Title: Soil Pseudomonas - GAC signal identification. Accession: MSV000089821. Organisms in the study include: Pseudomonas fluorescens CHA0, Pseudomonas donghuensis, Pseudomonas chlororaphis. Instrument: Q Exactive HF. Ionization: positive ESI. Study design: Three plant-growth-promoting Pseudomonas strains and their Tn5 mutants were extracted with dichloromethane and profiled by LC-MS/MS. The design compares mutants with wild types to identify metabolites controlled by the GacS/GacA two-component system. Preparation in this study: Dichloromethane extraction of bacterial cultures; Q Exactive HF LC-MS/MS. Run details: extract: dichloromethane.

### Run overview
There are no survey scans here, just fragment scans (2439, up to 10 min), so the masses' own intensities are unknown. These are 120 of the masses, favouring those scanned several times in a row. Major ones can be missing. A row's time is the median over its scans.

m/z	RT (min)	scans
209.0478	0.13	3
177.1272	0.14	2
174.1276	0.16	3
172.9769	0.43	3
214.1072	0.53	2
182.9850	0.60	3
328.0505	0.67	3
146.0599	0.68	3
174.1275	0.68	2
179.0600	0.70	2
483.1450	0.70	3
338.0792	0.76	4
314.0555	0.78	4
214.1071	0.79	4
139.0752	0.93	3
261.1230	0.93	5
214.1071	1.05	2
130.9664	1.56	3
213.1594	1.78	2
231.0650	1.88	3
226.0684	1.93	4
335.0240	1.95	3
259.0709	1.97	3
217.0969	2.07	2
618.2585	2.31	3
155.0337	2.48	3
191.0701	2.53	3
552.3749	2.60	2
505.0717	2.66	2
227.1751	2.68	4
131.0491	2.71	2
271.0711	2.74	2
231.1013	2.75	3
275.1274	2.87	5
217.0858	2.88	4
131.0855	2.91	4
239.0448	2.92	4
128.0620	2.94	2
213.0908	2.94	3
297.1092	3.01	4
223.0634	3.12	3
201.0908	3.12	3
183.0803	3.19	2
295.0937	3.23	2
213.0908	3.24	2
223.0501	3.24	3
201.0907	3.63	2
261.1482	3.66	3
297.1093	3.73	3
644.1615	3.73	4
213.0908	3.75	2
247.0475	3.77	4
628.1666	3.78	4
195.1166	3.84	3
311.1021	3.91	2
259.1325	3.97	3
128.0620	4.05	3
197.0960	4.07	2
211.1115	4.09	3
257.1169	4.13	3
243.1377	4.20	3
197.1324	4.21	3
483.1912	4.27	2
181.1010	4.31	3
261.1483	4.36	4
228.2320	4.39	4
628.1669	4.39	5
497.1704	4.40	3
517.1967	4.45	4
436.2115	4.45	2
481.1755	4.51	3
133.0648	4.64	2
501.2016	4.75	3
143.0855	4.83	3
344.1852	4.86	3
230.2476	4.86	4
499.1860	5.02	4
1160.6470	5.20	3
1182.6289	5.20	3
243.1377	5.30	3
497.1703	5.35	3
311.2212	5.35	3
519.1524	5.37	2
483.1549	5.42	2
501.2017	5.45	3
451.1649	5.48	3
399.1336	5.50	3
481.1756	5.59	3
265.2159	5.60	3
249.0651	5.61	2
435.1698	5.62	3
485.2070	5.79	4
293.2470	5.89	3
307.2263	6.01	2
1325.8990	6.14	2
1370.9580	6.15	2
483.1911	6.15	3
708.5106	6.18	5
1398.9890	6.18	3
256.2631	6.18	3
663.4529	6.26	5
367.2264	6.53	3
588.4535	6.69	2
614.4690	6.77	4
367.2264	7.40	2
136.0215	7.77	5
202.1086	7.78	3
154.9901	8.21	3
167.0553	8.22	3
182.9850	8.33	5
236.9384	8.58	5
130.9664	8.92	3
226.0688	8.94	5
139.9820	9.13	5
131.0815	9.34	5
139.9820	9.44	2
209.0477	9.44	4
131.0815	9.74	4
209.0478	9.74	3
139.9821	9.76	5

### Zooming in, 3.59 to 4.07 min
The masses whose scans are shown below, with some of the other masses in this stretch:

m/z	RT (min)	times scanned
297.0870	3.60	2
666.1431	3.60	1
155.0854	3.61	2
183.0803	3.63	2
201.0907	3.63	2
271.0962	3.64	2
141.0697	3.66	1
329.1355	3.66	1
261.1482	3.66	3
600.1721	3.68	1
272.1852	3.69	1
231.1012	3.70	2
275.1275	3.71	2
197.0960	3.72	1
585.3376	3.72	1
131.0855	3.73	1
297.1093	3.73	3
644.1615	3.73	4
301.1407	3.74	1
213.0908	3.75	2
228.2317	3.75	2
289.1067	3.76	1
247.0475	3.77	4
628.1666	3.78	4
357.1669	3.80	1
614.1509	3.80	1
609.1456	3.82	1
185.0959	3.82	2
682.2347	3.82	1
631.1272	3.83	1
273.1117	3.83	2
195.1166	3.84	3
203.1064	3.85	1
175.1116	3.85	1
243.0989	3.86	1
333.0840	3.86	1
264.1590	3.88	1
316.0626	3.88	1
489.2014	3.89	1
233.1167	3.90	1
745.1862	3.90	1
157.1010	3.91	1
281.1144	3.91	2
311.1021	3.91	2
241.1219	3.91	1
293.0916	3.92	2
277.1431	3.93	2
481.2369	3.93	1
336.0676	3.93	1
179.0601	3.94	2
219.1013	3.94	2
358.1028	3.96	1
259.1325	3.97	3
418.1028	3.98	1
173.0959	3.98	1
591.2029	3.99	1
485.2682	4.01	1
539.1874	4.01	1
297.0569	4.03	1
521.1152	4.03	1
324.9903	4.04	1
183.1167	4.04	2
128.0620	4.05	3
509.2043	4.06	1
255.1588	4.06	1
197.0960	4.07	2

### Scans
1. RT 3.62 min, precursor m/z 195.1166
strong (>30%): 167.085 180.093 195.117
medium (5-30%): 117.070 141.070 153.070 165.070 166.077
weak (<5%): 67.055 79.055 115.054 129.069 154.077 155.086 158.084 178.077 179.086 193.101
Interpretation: Ion formula C15H15+; adduct and structure open.
Assigned peaks:
m/z 195.117 C15H15+ precursor
m/z 180.093 C14H12+•
m/z 179.086 C14H11+
m/z 167.085 C13H11+
m/z 166.077 C13H10+•
m/z 165.070 C13H9+
m/z 153.070 C12H9+
m/z 141.070 C11H9+
m/z 117.070 C9H9+
m/z 115.054 C9H7+
m/z 67.055 C5H7+

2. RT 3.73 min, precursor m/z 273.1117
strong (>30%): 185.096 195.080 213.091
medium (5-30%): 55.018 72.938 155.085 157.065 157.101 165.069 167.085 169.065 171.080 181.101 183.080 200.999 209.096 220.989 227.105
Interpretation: Ion formula C16H17O4+; adduct and structure open.
Assigned peaks:
m/z 213.091 C14H13O2+
m/z 209.096 C15H13O+
m/z 195.080 C14H11O+
m/z 185.096 C13H13O+
m/z 183.080 C13H11O+
m/z 181.101 C14H13+
m/z 171.080 C12H11O+
m/z 169.065 C12H9O+
m/z 167.085 C13H11+
m/z 157.101 C12H13+
m/z 157.065 C11H9O+
m/z 155.085 C12H11+
m/z 55.018 C3H3O+

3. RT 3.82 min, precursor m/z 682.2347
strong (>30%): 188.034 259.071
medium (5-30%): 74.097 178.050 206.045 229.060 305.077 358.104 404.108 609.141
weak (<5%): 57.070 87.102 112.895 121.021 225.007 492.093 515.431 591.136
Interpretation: Fragments with one fitting formula: 74.097 C4H12N+.

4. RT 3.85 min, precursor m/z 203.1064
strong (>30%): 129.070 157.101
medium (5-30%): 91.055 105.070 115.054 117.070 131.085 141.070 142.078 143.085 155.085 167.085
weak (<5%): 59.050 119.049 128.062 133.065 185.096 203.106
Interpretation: Ion formula C13H15O2+; adduct and structure open.
Assigned peaks:
m/z 203.106 C13H15O2+ precursor
m/z 167.085 C13H11+
m/z 157.101 C12H13+
m/z 155.085 C12H11+
m/z 143.085 C11H11+
m/z 142.078 C11H10+•
m/z 141.070 C11H9+
m/z 133.065 C9H9O+
m/z 131.085 C10H11+
m/z 129.070 C10H9+
m/z 117.070 C9H9+
m/z 115.054 C9H7+
m/z 105.070 C8H9+
m/z 91.055 C7H7+

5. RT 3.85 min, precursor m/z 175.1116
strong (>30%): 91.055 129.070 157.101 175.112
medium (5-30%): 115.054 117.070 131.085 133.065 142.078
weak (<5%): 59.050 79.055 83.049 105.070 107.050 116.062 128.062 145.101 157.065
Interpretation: Ion formula C12H15O+; adduct and structure open.
Assigned peaks:
m/z 175.112 C12H15O+ precursor
m/z 157.101 C12H13+
m/z 133.065 C9H9O+
m/z 131.085 C10H11+
m/z 129.070 C10H9+
m/z 117.070 C9H9+
m/z 115.054 C9H7+
m/z 91.055 C7H7+

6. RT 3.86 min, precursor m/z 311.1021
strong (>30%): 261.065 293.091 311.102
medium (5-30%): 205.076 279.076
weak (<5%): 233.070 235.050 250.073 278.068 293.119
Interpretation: Likely formula C17H14N2O4 ([M+H]+, ion C17H15N2O4+).
Chance of each structure for C17H14N2O4 [M+H]+:
COC(=O)C(C)c1cccc2nc3c(C(=O)O)cccc3nc12 (in silico): 0.14
COc1cc(C=Cc2nc3c(C(=O)O)cccc3[nH]2)ccc1O: 0.10
none of these: 0.76
Assigned peaks:
m/z 311.102 C17H15N2O4+ precursor
m/z 293.091 C17H13N2O3+
m/z 279.076 C16H11N2O3+
m/z 261.065 C16H9N2O2+
m/z 205.076 C14H9N2+

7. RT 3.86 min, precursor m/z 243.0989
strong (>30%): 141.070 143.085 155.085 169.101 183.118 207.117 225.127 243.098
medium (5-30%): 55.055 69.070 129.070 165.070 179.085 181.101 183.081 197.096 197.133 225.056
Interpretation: Ion formula C13H16NaO3+; adduct and structure open. Another ion of the same compound would help confirm this.

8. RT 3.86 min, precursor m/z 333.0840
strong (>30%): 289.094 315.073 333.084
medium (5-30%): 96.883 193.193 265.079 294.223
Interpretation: Elutes with scan 6, and the two masses fit one molecule, C17H14N2O4, as [M+H]+ there and [M+Na]+ here. The ion is then C17H14N2NaO4+.
Assigned peaks:
m/z 333.084 C17H14N2NaO4+ precursor
m/z 315.073 C17H12N2NaO3+
m/z 289.094 C16H14N2NaO2+

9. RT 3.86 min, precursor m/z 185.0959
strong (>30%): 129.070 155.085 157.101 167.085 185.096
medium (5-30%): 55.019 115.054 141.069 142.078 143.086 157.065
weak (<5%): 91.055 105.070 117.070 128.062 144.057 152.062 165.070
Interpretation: Ion formula C13H13O+; adduct and structure open.
Assigned peaks:
m/z 185.096 C13H13O+ precursor
m/z 167.085 C13H11+
m/z 157.101 C12H13+
m/z 157.065 C11H9O+
m/z 155.085 C12H11+
m/z 143.086 C11H11+
m/z 141.069 C11H9+
m/z 129.070 C10H9+
m/z 117.070 C9H9+
m/z 115.054 C9H7+
m/z 91.055 C7H7+
m/z 55.019 C3H3O+

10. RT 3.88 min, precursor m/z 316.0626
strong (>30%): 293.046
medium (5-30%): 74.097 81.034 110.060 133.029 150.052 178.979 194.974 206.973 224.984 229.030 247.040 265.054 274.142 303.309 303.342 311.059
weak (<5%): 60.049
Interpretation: Fragments with one fitting formula: 110.060 C6H8NO+, 81.034 C5H5O+, 74.097 C4H12N+.

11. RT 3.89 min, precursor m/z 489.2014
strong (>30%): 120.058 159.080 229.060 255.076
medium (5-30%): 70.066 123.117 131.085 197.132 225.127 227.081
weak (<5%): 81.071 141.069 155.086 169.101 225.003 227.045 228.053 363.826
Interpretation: Fragments with one fitting formula: 159.080 C11H11O+, 131.085 C10H11+, 123.117 C9H15+, 70.066 C4H8N+.

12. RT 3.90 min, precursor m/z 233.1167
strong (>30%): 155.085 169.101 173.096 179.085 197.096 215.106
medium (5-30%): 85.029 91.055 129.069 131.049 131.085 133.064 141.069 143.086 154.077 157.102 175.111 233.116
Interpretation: Ion formula C14H17O3+; adduct and structure open.
Assigned peaks:
m/z 233.116 C14H17O3+ precursor
m/z 215.106 C14H15O2+
m/z 197.096 C14H13O+
m/z 179.085 C14H11+
m/z 175.111 C12H15O+
m/z 173.096 C12H13O+
m/z 169.101 C13H13+
m/z 157.102 C12H13+
m/z 155.085 C12H11+
m/z 143.086 C11H11+
m/z 141.069 C11H9+
m/z 133.064 C9H9O+
m/z 131.085 C10H11+
m/z 131.049 C9H7O+
m/z 129.069 C10H9+
m/z 91.055 C7H7+
m/z 85.029 C4H5O2+

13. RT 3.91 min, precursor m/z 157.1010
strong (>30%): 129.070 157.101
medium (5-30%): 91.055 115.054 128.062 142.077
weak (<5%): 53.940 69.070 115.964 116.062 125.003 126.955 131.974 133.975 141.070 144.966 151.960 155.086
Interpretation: Ion formula C12H13+; adduct and structure open.
Assigned peaks:
m/z 157.101 C12H13+ precursor
m/z 142.077 C11H10+•
m/z 129.070 C10H9+
m/z 115.054 C9H7+
m/z 91.055 C7H7+

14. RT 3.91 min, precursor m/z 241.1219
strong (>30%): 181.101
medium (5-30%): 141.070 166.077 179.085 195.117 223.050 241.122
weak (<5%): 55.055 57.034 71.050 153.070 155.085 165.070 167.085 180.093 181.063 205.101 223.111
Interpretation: Ion formula C16H17O2+; adduct and structure open.
Assigned peaks:
m/z 241.122 C16H17O2+ precursor
m/z 195.117 C15H15+
m/z 181.101 C14H13+
m/z 179.085 C14H11+
m/z 166.077 C13H10+•
m/z 165.070 C13H9+
m/z 153.070 C12H9+
m/z 141.070 C11H9+
m/z 71.050 C4H7O+

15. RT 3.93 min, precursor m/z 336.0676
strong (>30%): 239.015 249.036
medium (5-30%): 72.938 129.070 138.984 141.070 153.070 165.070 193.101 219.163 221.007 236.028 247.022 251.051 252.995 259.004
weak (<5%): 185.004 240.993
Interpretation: Fragments with one fitting formula: 141.070 C11H9+, 129.070 C10H9+.

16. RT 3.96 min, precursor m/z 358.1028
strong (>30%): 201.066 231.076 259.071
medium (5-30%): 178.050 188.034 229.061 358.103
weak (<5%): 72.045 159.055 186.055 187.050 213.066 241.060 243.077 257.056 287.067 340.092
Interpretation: Ion formula probably C17H16N3O6+.
Assigned peaks:
m/z 358.103 C17H16N3O6+ precursor
m/z 259.071 C13H11N2O4+
m/z 231.076 C12H11N2O3+
m/z 229.061 C12H9N2O3+
m/z 201.066 C11H9N2O2+
m/z 188.034 C10H6NO3+
m/z 178.050 C9H8NO3+

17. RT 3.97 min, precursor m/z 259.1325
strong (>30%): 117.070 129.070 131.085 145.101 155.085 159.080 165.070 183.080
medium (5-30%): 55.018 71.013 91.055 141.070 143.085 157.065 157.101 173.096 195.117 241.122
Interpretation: Ion formula C16H19O3+; adduct and structure open.
Assigned peaks:
m/z 241.122 C16H17O2+
m/z 195.117 C15H15+
m/z 183.080 C13H11O+
m/z 173.096 C12H13O+
m/z 165.070 C13H9+
m/z 159.080 C11H11O+
m/z 157.101 C12H13+
m/z 157.065 C11H9O+
m/z 155.085 C12H11+
m/z 145.101 C11H13+
m/z 143.085 C11H11+
m/z 141.070 C11H9+
m/z 131.085 C10H11+
m/z 129.070 C10H9+
m/z 117.070 C9H9+
m/z 91.055 C7H7+
m/z 71.013 C3H3O2+
m/z 55.018 C3H3O+

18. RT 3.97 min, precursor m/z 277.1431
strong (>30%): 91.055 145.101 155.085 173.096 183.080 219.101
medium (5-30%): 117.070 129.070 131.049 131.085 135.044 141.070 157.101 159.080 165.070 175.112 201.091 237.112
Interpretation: Ion formula C16H21O4+; adduct and structure open.
Assigned peaks:
m/z 237.112 C13H17O4+
m/z 219.101 C13H15O3+
m/z 201.091 C13H13O2+
m/z 183.080 C13H11O+
m/z 175.112 C12H15O+
m/z 173.096 C12H13O+
m/z 165.070 C13H9+
m/z 159.080 C11H11O+
m/z 157.101 C12H13+
m/z 155.085 C12H11+
m/z 145.101 C11H13+
m/z 141.070 C11H9+
m/z 135.044 C8H7O2+
m/z 131.085 C10H11+
m/z 131.049 C9H7O+
m/z 129.070 C10H9+
m/z 117.070 C9H9+
m/z 91.055 C7H7+

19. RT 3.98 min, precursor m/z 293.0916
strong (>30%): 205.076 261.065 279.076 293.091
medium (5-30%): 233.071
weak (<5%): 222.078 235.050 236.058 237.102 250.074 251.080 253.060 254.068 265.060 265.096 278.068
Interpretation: Elutes with scan 6, and the two masses fit one molecule, C17H14N2O4, as [M+H]+ there and [M+H-H2O]+ here. The ion is then C17H13N2O3+.
Assigned peaks:
m/z 293.091 C17H13N2O3+ precursor
m/z 279.076 C16H11N2O3+
m/z 261.065 C16H9N2O2+
m/z 233.071 C15H9N2O+
m/z 205.076 C14H9N2+

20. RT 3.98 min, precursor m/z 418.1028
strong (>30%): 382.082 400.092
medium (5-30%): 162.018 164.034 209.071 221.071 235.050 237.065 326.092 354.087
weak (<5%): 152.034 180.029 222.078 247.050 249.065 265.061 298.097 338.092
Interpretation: Likely formula C22H15N3O6 ([M+H]+, ion C22H16N3O6+).
Assigned peaks:
m/z 382.082 C22H12N3O4+
m/z 354.087 C21H12N3O3+
m/z 237.065 C14H9N2O2+
m/z 221.071 C14H9N2O+
m/z 209.071 C13H9N2O+
m/z 164.034 C8H6NO3+

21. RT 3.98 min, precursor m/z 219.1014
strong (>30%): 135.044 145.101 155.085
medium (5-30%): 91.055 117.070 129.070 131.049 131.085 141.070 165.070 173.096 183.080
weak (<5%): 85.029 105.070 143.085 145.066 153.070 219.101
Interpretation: Ion formula C13H15O3+; adduct and structure open.
Assigned peaks:
m/z 219.101 C13H15O3+ precursor
m/z 183.080 C13H11O+
m/z 173.096 C12H13O+
m/z 165.070 C13H9+
m/z 155.085 C12H11+
m/z 145.101 C11H13+
m/z 143.085 C11H11+
m/z 141.070 C11H9+
m/z 135.044 C8H7O2+
m/z 131.085 C10H11+
m/z 131.049 C9H7O+
m/z 129.070 C10H9+
m/z 117.070 C9H9+
m/z 91.055 C7H7+

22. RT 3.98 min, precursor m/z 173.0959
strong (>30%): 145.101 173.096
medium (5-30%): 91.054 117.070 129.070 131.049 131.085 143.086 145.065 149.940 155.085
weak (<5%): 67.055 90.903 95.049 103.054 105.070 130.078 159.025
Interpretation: Ion formula C12H13O+; adduct and structure open.
Assigned peaks:
m/z 173.096 C12H13O+ precursor
m/z 155.085 C12H11+
m/z 145.101 C11H13+
m/z 145.065 C10H9O+
m/z 143.086 C11H11+
m/z 131.085 C10H11+
m/z 131.049 C9H7O+
m/z 129.070 C10H9+
m/z 117.070 C9H9+
m/z 105.070 C8H9+
m/z 95.049 C6H7O+
m/z 91.054 C7H7+

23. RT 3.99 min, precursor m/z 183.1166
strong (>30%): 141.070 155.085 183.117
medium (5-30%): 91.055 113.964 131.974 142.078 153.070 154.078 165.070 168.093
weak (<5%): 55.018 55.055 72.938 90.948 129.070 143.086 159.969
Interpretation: Ion formula probably C14H15+.
Assigned peaks:
m/z 183.117 C14H15+ precursor
m/z 168.093 C13H12+•
m/z 155.085 C12H11+
m/z 154.078 C12H10+•
m/z 153.070 C12H9+
m/z 143.086 C11H11+
m/z 142.078 C11H10+•
m/z 141.070 C11H9+
m/z 129.070 C10H9+
m/z 91.055 C7H7+
m/z 55.055 C4H7+

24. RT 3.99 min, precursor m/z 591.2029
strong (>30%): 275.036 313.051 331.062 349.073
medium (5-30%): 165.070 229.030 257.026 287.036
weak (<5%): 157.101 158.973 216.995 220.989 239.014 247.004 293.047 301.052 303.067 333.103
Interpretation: Formula candidates: C24H35N2O15+, score 0.87. If C24H35N2O15+: fragment formulas: 349.073 C8H17N2O13+, 333.103 C10H21O12+, 331.062 C8H15N2O12+, 313.051 C8H13N2O11+, 293.047 C5H13N2O12+, 287.036 C6H11N2O11+, 275.036 C5H11N2O11+, 257.026 C5H9N2O10+, 229.030 C4H9N2O9+, 216.995 C2H5N2O10+, 165.070 C13H9+, 157.101 C12H13+.

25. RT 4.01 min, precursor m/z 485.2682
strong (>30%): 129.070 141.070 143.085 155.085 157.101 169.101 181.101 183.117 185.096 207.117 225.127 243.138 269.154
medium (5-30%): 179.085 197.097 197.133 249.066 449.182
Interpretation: Ion formula probably C32H37O4+.
Assigned peaks:
m/z 269.154 C18H21O2+
m/z 243.138 C16H19O2+
m/z 225.127 C16H17O+
m/z 207.117 C16H15+
m/z 197.133 C15H17+
m/z 197.097 C14H13O+
m/z 185.096 C13H13O+
m/z 183.117 C14H15+
m/z 181.101 C14H13+
m/z 179.085 C14H11+
m/z 169.101 C13H13+
m/z 157.101 C12H13+
m/z 155.085 C12H11+
m/z 143.085 C11H11+
m/z 141.070 C11H9+
m/z 129.070 C10H9+

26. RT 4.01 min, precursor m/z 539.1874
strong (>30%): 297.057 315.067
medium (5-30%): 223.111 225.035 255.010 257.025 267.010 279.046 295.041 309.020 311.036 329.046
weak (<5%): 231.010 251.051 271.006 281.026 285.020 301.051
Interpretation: Formula candidates: C24H31N2O12+, score 0.21.

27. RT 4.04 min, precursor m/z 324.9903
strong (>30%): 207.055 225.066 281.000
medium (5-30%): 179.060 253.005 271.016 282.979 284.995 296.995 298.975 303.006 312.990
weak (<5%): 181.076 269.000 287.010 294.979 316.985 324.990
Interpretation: Neutral losses: CO to 296.995, CO2 to 281.000.

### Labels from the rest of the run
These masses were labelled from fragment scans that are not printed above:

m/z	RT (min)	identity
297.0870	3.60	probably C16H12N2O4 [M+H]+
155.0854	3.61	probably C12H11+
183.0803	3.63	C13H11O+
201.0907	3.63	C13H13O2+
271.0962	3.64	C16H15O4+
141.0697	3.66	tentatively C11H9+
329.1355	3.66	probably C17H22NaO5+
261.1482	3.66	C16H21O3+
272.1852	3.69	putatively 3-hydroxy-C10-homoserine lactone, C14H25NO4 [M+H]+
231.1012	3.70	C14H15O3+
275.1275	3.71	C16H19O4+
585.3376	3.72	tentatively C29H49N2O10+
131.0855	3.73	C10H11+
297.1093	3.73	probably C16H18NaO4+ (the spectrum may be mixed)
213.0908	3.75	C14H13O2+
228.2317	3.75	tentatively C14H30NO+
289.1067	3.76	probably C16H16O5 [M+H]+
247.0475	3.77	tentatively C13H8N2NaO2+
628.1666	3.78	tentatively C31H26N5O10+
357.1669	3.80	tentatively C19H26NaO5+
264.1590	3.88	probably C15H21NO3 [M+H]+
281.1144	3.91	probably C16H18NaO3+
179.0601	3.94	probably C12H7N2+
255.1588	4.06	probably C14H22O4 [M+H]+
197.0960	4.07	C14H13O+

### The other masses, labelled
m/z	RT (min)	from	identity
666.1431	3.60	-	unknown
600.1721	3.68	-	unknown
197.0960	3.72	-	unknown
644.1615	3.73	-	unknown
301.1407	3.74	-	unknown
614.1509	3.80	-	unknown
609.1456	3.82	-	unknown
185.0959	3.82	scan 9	C13H13O+
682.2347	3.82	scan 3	unknown
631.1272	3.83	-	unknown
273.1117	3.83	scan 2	C16H17O4+
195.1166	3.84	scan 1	C15H15+
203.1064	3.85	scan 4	C13H15O2+
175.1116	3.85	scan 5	C12H15O+
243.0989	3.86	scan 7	probably C13H16NaO3+
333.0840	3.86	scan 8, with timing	probably [M+Na]+ of the molecule that gives 311.1021 (C17H14N2O4)
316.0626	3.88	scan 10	unknown
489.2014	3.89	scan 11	unknown
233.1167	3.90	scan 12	C14H17O3+
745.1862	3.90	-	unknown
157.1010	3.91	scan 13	C12H13+
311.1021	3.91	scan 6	probably C17H14N2O4 [M+H]+
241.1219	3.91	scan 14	C16H17O2+
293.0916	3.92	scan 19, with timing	probably [M+H-H2O]+ of the molecule that gives 311.1021 (C17H14N2O4)
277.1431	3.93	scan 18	C16H21O4+
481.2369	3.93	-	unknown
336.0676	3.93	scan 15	unknown
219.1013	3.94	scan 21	C13H15O3+
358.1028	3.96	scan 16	tentatively C17H16N3O6+
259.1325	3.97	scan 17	C16H19O3+
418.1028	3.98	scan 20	probably C22H15N3O6 [M+H]+
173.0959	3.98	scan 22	C12H13O+
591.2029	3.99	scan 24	unknown
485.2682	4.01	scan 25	tentatively C32H37O4+
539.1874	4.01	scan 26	unknown
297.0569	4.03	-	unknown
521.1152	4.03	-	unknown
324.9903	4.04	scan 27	unknown
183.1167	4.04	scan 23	tentatively C14H15+
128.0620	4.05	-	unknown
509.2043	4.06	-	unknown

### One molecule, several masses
- At 3.91 min, 3 masses probably come from one molecule, C17H14N2O4: 311.1021 [M+H]+, 333.0840 [M+Na]+ and 293.0916 [M+H-H2O]+.